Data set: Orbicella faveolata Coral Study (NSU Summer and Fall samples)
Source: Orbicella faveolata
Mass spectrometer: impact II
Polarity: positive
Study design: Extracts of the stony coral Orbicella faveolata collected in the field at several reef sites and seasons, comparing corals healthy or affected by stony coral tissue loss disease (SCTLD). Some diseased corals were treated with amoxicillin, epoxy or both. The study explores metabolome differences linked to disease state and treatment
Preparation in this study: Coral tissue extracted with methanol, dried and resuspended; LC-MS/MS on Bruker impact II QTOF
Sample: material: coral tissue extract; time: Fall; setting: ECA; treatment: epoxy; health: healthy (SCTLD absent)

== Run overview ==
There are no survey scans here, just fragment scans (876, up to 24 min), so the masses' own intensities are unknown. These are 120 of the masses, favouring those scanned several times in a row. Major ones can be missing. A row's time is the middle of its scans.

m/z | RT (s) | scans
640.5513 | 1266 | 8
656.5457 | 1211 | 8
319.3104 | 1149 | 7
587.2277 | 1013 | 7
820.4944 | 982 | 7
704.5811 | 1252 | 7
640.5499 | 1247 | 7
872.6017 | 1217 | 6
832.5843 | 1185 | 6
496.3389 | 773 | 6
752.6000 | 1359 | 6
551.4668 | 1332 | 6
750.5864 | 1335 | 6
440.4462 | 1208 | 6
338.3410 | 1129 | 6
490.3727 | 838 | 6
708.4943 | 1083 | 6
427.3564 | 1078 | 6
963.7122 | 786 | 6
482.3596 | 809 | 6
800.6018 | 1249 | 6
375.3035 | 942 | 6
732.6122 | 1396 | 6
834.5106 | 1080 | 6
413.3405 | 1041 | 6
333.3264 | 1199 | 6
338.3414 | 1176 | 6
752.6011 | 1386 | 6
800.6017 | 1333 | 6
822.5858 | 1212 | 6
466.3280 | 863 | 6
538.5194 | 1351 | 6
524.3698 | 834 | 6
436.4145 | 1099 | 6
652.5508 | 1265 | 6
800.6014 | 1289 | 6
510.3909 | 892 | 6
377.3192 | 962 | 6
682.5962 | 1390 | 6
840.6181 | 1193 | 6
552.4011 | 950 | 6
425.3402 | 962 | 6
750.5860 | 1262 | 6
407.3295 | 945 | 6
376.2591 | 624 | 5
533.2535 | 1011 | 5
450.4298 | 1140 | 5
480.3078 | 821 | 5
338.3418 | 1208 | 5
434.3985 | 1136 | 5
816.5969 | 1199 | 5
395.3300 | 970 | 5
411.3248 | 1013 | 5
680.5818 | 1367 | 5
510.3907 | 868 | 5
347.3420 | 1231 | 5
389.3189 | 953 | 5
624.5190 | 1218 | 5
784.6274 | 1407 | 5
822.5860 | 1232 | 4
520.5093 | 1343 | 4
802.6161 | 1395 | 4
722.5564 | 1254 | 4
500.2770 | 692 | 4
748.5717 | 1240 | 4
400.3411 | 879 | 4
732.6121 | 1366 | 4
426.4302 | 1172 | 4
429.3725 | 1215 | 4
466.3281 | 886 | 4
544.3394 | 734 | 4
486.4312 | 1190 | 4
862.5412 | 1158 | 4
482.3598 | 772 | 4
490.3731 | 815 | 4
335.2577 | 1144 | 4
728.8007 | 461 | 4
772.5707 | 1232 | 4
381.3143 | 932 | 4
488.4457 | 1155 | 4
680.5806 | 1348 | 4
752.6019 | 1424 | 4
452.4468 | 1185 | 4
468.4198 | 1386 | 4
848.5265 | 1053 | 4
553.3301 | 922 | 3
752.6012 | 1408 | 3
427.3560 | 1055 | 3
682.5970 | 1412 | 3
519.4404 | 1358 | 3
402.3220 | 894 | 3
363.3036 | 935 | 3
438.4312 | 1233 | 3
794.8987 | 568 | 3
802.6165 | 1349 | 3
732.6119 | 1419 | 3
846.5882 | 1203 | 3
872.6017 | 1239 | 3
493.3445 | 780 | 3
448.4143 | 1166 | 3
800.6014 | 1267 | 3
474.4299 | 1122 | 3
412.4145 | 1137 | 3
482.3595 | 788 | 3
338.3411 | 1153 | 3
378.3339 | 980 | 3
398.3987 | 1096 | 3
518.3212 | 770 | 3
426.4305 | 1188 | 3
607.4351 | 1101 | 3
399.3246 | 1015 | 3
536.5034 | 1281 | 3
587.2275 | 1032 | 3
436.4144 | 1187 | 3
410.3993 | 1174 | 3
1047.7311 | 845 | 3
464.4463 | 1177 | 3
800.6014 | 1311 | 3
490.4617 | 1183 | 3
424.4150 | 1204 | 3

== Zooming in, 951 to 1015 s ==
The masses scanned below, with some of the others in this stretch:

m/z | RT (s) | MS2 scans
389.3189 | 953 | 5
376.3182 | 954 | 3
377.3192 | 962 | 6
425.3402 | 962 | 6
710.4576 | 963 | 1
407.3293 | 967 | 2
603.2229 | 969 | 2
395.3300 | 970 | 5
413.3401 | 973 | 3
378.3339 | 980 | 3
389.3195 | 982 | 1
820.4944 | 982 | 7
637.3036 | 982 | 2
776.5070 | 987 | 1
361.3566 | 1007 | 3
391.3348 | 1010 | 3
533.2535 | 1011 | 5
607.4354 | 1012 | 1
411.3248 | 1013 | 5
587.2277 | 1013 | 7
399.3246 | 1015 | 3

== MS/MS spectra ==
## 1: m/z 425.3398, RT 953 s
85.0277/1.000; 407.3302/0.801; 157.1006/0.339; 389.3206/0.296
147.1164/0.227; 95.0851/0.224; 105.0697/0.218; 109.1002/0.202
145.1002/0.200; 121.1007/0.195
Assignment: Ion formula C29H45O2+; adduct and structure open. Likely class: Steroids and steroid derivatives.
Fragment ions: 85.0277: C4H5O2+; 95.0851: C7H11+; 105.0697: C8H9+; 109.1002: C8H13+; 121.1007: C9H13+; 145.1002: C11H13+; 147.1164: C11H15+; 157.1006: C12H13+; 407.3302: C29H43O+ loss of H2O

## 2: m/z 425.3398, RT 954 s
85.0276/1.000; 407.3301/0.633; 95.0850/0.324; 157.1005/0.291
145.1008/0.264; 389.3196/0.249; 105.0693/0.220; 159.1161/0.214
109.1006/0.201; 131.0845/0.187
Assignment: Ion formula C29H45O2+; adduct and structure open. Likely class: Steroids and steroid derivatives.
Fragment ions: 85.0276: C4H5O2+; 95.0850: C7H11+; 105.0693: C8H9+; 109.1006: C8H13+; 131.0845: C10H11+; 145.1008: C11H13+; 157.1005: C12H13+; 159.1161: C12H15+; 389.3196: C29H41+ loss of 2 H2O; 407.3301: C29H43O+ loss of H2O

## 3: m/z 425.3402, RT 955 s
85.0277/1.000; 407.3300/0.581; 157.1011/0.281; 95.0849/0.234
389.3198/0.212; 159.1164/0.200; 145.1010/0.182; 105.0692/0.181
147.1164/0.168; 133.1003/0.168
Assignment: Ion formula C29H45O2+; adduct and structure open. Likely class: Steroids and steroid derivatives.
Fragment ions: 85.0277: C4H5O2+; 95.0849: C7H11+; 105.0692: C8H9+; 133.1003: C10H13+; 145.1010: C11H13+; 147.1164: C11H15+; 157.1011: C12H13+; 159.1164: C12H15+; 389.3198: C29H41+ loss of 2 H2O; 407.3300: C29H43O+ loss of H2O

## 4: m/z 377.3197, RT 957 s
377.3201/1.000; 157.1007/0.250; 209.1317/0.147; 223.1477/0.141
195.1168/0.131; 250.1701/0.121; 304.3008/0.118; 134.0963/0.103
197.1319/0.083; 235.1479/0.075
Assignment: Tentative composition C28H41+.
Fragment ions: 157.1007: C12H13+; 195.1168: C15H15+; 197.1319: C15H17+; 209.1317: C16H17+; 223.1477: C17H19+; 235.1479: C18H19+; 250.1701: C19H22+•; 377.3201: precursor
Possible structures (probability): Cc1c2c(cc3c1CCC1(C)C3CCC1C(C)C=CC(C)C(C)C)CCC=C2 as [M+H]+ (21%); Cc1c2c(cc3c1CCC1(C)C(C(C)CCC(C)C(C)C)CC(O)C31O)CCCC2 as [M+H-2H2O]+ (4%); Cc1c2c(cc3c1C(O)CC1(C)C3CCC1C(C)CCC(C)C(C)C)CCC(O)C2 as [M+H-2H2O]+ (in silico) (3%); none of these (72%)

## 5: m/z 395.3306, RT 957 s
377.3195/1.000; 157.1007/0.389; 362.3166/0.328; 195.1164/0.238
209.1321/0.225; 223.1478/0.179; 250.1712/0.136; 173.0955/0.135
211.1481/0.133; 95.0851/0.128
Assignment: Ion formula C28H43O+; adduct and structure open.
Fragment ions: 95.0851: C7H11+; 157.1007: C12H13+; 173.0955: C12H13O+; 195.1164: C15H15+; 209.1321: C16H17+; 211.1481: C16H19+; 223.1478: C17H19+; 250.1712: C19H22+•; 377.3195: C28H41+ loss of H2O

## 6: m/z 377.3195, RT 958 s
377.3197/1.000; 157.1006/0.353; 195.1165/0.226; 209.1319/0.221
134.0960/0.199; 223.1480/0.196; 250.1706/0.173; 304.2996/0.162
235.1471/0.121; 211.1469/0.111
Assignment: Candidate ion formulas, none certain: C28H41+ 0.78. Assuming C28H41+: peaks explained: 235.1471 C18H19+, 223.1480 C17H19+, 211.1469 C16H19+, 209.1319 C16H17+, 195.1165 C15H15+, 157.1006 C12H13+.

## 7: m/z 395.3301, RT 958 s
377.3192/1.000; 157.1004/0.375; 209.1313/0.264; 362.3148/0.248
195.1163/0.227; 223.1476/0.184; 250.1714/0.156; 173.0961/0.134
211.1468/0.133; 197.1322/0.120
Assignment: Ion formula C28H43O+; adduct and structure open.
Fragment ions: 157.1004: C12H13+; 173.0961: C12H13O+; 195.1163: C15H15+; 197.1322: C15H17+; 209.1313: C16H17+; 211.1468: C16H19+; 223.1476: C17H19+; 250.1714: C19H22+•; 377.3192: C28H41+ loss of H2O

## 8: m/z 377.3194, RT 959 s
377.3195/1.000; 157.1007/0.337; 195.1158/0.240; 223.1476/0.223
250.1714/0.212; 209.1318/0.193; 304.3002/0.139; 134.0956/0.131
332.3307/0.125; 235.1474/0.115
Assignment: Candidate ion formulas, none certain: C28H41+ 0.73. Assuming C28H41+: assigned ions: 235.1474 C18H19+, 223.1476 C17H19+, 209.1318 C16H17+, 195.1158 C15H15+, 157.1007 C12H13+.

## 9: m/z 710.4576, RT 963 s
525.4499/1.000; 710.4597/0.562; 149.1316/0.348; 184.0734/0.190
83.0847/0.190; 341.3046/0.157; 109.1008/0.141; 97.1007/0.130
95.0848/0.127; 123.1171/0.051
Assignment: A weak lead: PS 29:0;O, C35H68NO11P, [M+H]+.
Fragment ions: 83.0847: C6H11+; 95.0848: C7H11+; 97.1007: C7H13+; 109.1008: C8H13+; 123.1171: C9H15+; 149.1316: C11H17+; 184.0734: C5H15NO4P+; 341.3046: C21H41O3+; 525.4499: C32H61O5+; 710.4597: precursor

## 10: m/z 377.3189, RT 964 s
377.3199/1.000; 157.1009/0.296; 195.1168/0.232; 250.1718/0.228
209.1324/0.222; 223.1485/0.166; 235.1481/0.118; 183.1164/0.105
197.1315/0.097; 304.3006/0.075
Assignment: Candidate ion formulas, none certain: C28H41+ 0.60. Assuming C28H41+: fragment formulas: 235.1481 C18H19+, 223.1485 C17H19+, 209.1324 C16H17+, 197.1315 C15H17+, 195.1168 C15H15+, 183.1164 C14H15+, 157.1009 C12H13+.

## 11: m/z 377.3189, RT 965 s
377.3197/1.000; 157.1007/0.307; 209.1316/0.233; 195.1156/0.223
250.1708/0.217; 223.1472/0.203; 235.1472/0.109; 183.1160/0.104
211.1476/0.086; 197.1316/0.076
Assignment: Tentative composition C28H41+.
Fragment ions: 157.1007: C12H13+; 183.1160: C14H15+; 195.1156: C15H15+; 197.1316: C15H17+; 209.1316: C16H17+; 211.1476: C16H19+; 223.1472: C17H19+; 235.1472: C18H19+; 250.1708: C19H22+•; 377.3197: precursor
Possible structures (probability): Cc1c2c(cc3c1CCC1(C)C3CCC1C(C)C=CC(C)C(C)C)CCC=C2 as [M+H]+ (21%); Cc1c2c(cc3c1CCC1(C)C(C(C)CCC(C)C(C)C)CC(O)C31O)CCCC2 as [M+H-2H2O]+ (4%); Cc1c2c(cc3c1C(O)CC1(C)C3CCC1C(C)CCC(C)C(C)C)CCC(O)C2 as [M+H-2H2O]+ (in silico) (3%); none of these (72%)

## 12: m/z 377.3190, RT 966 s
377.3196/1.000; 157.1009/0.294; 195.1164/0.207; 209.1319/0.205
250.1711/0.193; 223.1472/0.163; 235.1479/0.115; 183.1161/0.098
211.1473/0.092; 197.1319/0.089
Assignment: Tentative composition C28H41+.
Fragment ions: 157.1009: C12H13+; 183.1161: C14H15+; 195.1164: C15H15+; 197.1319: C15H17+; 209.1319: C16H17+; 211.1473: C16H19+; 223.1472: C17H19+; 235.1479: C18H19+; 250.1711: C19H22+•; 377.3196: precursor
Possible structures (probability): Cc1c2c(cc3c1CCC1(C)C3CCC1C(C)C=CC(C)C(C)C)CCC=C2 as [M+H]+ (21%); Cc1c2c(cc3c1CCC1(C)C(C(C)CCC(C)C(C)C)CC(O)C31O)CCCC2 as [M+H-2H2O]+ (4%); Cc1c2c(cc3c1C(O)CC1(C)C3CCC1C(C)CCC(C)C(C)C)CCC(O)C2 as [M+H-2H2O]+ (in silico) (3%); none of these (72%)

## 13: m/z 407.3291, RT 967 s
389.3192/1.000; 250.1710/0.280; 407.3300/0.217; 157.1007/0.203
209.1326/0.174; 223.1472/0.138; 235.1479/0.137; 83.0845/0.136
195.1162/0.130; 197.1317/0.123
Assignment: Tentative composition C29H43O+.
Fragment ions: 83.0845: C6H11+; 157.1007: C12H13+; 195.1162: C15H15+; 197.1317: C15H17+; 209.1326: C16H17+; 223.1472: C17H19+; 235.1479: C18H19+; 250.1710: C19H22+•; 389.3192: C29H41+ loss of H2O; 407.3300: precursor

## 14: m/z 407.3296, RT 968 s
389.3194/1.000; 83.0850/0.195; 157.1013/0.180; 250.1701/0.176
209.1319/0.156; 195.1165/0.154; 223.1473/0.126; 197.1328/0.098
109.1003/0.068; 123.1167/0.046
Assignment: Tentative composition C29H43O+.
Fragment ions: 83.0850: C6H11+; 109.1003: C8H13+; 123.1167: C9H15+; 157.1013: C12H13+; 195.1165: C15H15+; 197.1328: C15H17+; 209.1319: C16H17+; 223.1473: C17H19+; 250.1701: C19H22+•; 389.3194: C29H41+ loss of H2O

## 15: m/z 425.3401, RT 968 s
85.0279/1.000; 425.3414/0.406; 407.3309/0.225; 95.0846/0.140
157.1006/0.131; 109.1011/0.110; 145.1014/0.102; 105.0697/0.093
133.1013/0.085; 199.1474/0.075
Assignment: Ion formula C29H45O2+; adduct and structure open.
Fragment ions: 85.0279: C4H5O2+; 95.0846: C7H11+; 105.0697: C8H9+; 109.1011: C8H13+; 133.1013: C10H13+; 145.1014: C11H13+; 157.1006: C12H13+; 199.1474: C15H19+; 407.3309: C29H43O+ loss of H2O; 425.3414: precursor

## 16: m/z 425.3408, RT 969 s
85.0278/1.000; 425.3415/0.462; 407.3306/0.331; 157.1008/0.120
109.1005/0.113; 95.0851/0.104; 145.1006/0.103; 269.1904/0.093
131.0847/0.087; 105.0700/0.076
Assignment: Ion formula C29H45O2+; adduct and structure open.
Fragment ions: 85.0278: C4H5O2+; 95.0851: C7H11+; 105.0700: C8H9+; 109.1005: C8H13+; 131.0847: C10H11+; 145.1006: C11H13+; 157.1008: C12H13+; 407.3306: C29H43O+ loss of H2O; 425.3415: precursor

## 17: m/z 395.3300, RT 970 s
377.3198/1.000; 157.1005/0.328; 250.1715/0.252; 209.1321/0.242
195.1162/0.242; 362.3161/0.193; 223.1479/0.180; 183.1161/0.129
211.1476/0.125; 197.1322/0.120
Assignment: Ion formula C28H43O+; adduct and structure open.
Fragment ions: 157.1005: C12H13+; 183.1161: C14H15+; 195.1162: C15H15+; 197.1322: C15H17+; 209.1321: C16H17+; 211.1476: C16H19+; 223.1479: C17H19+; 250.1715: C19H22+•; 377.3198: C28H41+ loss of H2O

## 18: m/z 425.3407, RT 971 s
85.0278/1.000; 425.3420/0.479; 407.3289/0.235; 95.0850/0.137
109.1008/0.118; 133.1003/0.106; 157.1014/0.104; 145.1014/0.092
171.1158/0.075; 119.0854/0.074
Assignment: Ion formula C29H45O2+; adduct and structure open.
Fragment ions: 85.0278: C4H5O2+; 95.0850: C7H11+; 109.1008: C8H13+; 119.0854: C9H11+; 133.1003: C10H13+; 145.1014: C11H13+; 157.1014: C12H13+; 171.1158: C13H15+; 407.3289: C29H43O+ loss of H2O; 425.3420: precursor

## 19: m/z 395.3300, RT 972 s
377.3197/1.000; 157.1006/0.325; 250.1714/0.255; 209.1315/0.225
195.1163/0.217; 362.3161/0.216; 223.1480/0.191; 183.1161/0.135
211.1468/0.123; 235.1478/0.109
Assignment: Ion formula C28H43O+; adduct and structure open.
Fragment ions: 157.1006: C12H13+; 183.1161: C14H15+; 195.1163: C15H15+; 209.1315: C16H17+; 211.1468: C16H19+; 223.1480: C17H19+; 250.1714: C19H22+•; 377.3197: C28H41+ loss of H2O

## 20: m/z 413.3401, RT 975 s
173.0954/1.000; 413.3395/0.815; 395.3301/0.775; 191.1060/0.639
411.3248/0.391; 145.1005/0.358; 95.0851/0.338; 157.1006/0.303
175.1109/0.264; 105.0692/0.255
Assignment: Ion formula C28H45O2+; adduct and structure open.
Fragment ions: 95.0851: C7H11+; 105.0692: C8H9+; 145.1005: C11H13+; 157.1006: C12H13+; 173.0954: C12H13O+; 175.1109: C12H15O+; 191.1060: C12H15O2+; 395.3301: C28H43O+ loss of H2O; 413.3395: precursor

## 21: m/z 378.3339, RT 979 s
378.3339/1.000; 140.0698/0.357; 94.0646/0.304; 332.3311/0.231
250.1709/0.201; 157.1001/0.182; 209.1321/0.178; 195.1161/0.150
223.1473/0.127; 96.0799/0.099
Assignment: Low-mass fragments fit 140.0698 C7H10NO2+, 94.0646 C6H8N+.

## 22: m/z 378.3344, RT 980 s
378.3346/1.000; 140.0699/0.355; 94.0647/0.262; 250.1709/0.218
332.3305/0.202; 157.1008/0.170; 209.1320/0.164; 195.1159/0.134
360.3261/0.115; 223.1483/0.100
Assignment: Tentative composition C24H44NO2+. A better scan would help confirm this.
Fragment ions: 94.0647: C6H8N+; 140.0699: C7H10NO2+; 157.1008: C12H13+; 332.3305: C23H42N+ loss of CH2O2; 360.3261: C24H42NO+ loss of H2O; 378.3346: precursor

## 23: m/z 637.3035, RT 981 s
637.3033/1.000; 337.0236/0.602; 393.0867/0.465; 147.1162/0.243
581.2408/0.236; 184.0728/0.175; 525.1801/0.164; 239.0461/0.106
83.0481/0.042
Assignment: [M+H]+ of C33H50O8P2; best candidate, uncertain: CC(C)(C)c1ccc(OP2(=O)OCC3(CO2)COP(=O)(Oc2ccc(C(C)(C)C)cc2C(C)(C)C)OC3)c(C(C)(C)C)c1.
Fragment ions: 83.0481: C5H7O+; 147.1162: C11H15+; 239.0461: C11H12O4P+; 337.0236: C11H15O8P2+; 525.1801: C25H35O8P2+; 581.2408: C29H43O8P2+ loss of C4H8; 637.3033: precursor
Possible structures for C33H50O8P2 [M+H]+ (probability): CC(C)(C)c1ccc(OP2(=O)OCC3(CO2)COP(=O)(Oc2ccc(C(C)(C)C)cc2C(C)(C)C)OC3)c(C(C)(C)C)c1 (63%); none of these (37%)

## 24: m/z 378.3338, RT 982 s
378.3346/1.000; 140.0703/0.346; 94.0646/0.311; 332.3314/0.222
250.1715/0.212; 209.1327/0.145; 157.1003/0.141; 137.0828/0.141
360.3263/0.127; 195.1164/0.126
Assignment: Low-mass fragments fit 157.1003 C12H13+, 140.0703 C7H10NO2+, 94.0646 C6H8N+.

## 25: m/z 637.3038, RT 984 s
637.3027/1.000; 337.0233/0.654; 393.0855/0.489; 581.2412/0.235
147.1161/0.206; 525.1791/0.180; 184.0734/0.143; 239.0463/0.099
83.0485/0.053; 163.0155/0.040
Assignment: [M+H]+ of C33H50O8P2; best candidate, uncertain: CC(C)(C)c1ccc(OP2(=O)OCC3(CO2)COP(=O)(Oc2ccc(C(C)(C)C)cc2C(C)(C)C)OC3)c(C(C)(C)C)c1.
Fragment ions: 83.0485: C5H7O+; 147.1161: C11H15+; 163.0155: C5H8O4P+; 239.0463: C11H12O4P+; 337.0233: C11H15O8P2+; 393.0855: C15H23O8P2+; 525.1791: C25H35O8P2+; 581.2412: C29H43O8P2+ loss of C4H8; 637.3027: precursor
Possible structures for C33H50O8P2 [M+H]+ (probability): CC(C)(C)c1ccc(OP2(=O)OCC3(CO2)COP(=O)(Oc2ccc(C(C)(C)C)cc2C(C)(C)C)OC3)c(C(C)(C)C)c1 (63%); none of these (37%)

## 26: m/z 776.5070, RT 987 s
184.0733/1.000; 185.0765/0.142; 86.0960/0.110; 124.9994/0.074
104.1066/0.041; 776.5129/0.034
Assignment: Tentative composition C40H75NO11P+. Likely class: Glycerophospholipids.
Fragment ions: 86.0960: C5H12N+; 104.1066: C5H14NO+; 124.9994: C2H6O4P+; 184.0733: C5H15NO4P+; 776.5129: precursor
Possible structures for C40H74NO11P [M+H]+ (probability): CCCCCCCCCCCCCC(=O)OCC(COP(=O)([O-])OCC[N+](C)(C)C)OC(=O)CC=CCC1C(O)CC(O)C1C=CC(O)CCCCC (7%); CCCCCCCCCCCCCC(=O)OC(COC(=O)CC=CCC1C(O)CC(O)C1C=CC(O)CCCCC)COP(=O)([O-])OCC[N+](C)(C)C (5%); none of these (88%)

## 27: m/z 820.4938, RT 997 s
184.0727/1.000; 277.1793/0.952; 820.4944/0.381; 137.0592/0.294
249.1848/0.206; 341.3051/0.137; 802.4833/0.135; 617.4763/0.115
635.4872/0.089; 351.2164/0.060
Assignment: Precursor loses H2O to 802.4833.

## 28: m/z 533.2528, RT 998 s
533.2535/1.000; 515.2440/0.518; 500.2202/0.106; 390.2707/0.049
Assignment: C33H33N4O3+; most likely C33H32N4O3 as [M+H]+. No structure assigned. Likely class: Tetrapyrroles and derivatives. A better scan would help confirm this.
Fragment ions: 500.2202: C32H28N4O2+•; 515.2440: C33H31N4O2+ loss of H2O; 533.2535: precursor

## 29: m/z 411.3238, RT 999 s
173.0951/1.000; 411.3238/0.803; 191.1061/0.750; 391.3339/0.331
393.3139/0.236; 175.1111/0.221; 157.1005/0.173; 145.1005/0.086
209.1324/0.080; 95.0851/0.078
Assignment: Ion formula C28H43O2+; adduct and structure open. Likely class: Steroids and steroid derivatives.
Fragment ions: 95.0851: C7H11+; 145.1005: C11H13+; 157.1005: C12H13+; 173.0951: C12H13O+; 175.1111: C12H15O+; 191.1061: C12H15O2+; 209.1324: C16H17+; 393.3139: C28H41O+ loss of H2O; 411.3238: precursor
Possible structures (probability): Ergosterol peroxide, CC(C)C(C)C=CC(C)C1CCC2C1(C)CCC1C23C=CC2(CC(O)CCC12C)OO3 as [M+H-H2O]+ (26%); C=C(CCC(C)C1CCC2C3=C(CCC21C)C1(C)CCC(O)CC1=CC3=O)C(C)C as [M+H]+ (in silico) (12%); none of these (62%)

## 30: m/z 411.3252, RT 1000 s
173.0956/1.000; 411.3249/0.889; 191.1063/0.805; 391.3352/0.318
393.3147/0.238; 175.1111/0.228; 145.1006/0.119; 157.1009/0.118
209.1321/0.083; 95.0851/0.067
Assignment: Ion formula C28H43O2+; adduct and structure open. Likely class: Steroids and steroid derivatives.
Fragment ions: 95.0851: C7H11+; 145.1006: C11H13+; 157.1009: C12H13+; 173.0956: C12H13O+; 175.1111: C12H15O+; 191.1063: C12H15O2+; 209.1321: C16H17+; 393.3147: C28H41O+ loss of H2O; 411.3249: precursor
Possible structures (probability): Ergosterol peroxide, CC(C)C(C)C=CC(C)C1CCC2C1(C)CCC1C23C=CC2(CC(O)CCC12C)OO3 as [M+H-H2O]+ (26%); C=C(CCC(C)C1CCC2C3=C(CCC21C)C1(C)CCC(O)CC1=CC3=O)C(C)C as [M+H]+ (in silico) (12%); none of these (62%)

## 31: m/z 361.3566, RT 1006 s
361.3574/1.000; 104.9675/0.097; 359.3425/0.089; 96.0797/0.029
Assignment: Tentative composition C24H45N2+.

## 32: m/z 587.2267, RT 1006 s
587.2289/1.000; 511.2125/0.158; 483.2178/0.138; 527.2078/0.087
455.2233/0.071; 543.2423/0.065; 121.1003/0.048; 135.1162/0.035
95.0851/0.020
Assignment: Low-mass fragments fit 135.1162 C10H15+, 95.0851 C7H11+.

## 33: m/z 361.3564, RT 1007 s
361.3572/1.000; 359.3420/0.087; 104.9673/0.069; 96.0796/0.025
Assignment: Tentative composition C24H45N2+.

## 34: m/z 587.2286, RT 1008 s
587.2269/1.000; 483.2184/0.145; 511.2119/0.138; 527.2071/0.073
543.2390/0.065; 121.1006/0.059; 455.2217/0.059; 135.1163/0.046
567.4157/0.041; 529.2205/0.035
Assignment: Tentative composition C25H40NaO14+. A better scan would help confirm this.
Fragment ions: 121.1006: C9H13+; 135.1163: C10H15+; 483.2184: C22H36NaO10+; 527.2071: C23H36NaO12+ loss of C2H4O2; 543.2390: C24H40NaO12+ loss of CO2; 587.2269: precursor

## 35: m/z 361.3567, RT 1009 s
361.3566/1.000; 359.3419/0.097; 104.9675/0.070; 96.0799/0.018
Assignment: Tentative composition C24H45N2+.

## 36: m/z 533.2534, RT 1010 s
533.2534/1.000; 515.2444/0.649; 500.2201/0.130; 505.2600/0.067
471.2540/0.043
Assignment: C33H33N4O3+; most likely C33H32N4O3 as [M+H]+. No structure assigned. Likely class: Tetrapyrroles and derivatives.
Fragment ions: 471.2540: C32H31N4+ loss of CH2O3; 500.2201: C32H28N4O2+•; 505.2600: C32H33N4O2+ loss of CO; 515.2444: C33H31N4O2+ loss of H2O; 533.2534: precursor

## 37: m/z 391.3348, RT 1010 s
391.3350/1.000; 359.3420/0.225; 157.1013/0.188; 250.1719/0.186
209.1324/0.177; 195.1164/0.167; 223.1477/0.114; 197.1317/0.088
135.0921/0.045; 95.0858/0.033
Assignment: Low-mass fragments fit 157.1013 C12H13+, 95.0858 C7H11+.

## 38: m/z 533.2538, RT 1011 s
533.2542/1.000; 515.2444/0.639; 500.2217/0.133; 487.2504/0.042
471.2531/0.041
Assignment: C33H33N4O3+; most likely C33H32N4O3 as [M+H]+. No structure assigned. Likely class: Tetrapyrroles and derivatives.
Fragment ions: 471.2531: C32H31N4+ loss of CH2O3; 515.2444: C33H31N4O2+ loss of H2O; 533.2542: precursor

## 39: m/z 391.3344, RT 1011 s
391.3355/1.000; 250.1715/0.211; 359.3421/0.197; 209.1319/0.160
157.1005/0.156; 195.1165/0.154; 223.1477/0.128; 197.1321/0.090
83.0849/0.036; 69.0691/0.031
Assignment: Low-mass fragments fit 157.1005 C12H13+, 83.0849 C6H11+.

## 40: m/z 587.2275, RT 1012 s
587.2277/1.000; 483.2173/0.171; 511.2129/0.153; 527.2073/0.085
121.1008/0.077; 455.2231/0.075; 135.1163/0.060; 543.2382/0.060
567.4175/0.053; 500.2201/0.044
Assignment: Precursor loses CO2 to 543.2382, C2H4O2 to 527.2073. Low-mass fragments fit 135.1163 C10H15+, 121.1008 C9H13+.

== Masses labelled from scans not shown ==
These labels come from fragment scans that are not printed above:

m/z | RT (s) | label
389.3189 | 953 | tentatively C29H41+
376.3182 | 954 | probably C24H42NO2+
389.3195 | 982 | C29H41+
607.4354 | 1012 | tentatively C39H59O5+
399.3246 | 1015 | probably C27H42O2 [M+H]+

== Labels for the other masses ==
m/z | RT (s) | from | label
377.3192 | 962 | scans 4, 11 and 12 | tentatively C28H41+
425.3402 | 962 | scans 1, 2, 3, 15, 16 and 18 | C29H45O2+
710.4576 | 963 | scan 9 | tentatively PS 29:0;O, C35H68NO11P [M+H]+
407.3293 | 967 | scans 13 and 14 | tentatively C29H43O+
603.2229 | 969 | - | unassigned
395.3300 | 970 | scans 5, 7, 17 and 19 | C28H43O+
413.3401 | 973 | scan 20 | C28H45O2+
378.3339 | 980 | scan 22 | tentatively C24H44NO2+
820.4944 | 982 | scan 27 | unassigned
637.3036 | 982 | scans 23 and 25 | tentatively CC(C)(C)c1ccc(OP2(=O)OCC3(CO2)COP(=O)(Oc2ccc(C(C)(C)C)cc2C(C)(C)C)OC3)c(C(C)(C)C)c1, C33H50O8P2 [M+H]+, usually a lab contaminant
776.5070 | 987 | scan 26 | tentatively C40H75NO11P+
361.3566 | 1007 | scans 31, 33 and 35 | tentatively C24H45N2+
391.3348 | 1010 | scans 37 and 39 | unassigned
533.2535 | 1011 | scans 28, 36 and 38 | probably C33H32N4O3 [M+H]+
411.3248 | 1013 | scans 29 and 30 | C28H43O2+
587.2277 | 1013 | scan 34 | tentatively C25H40NaO14+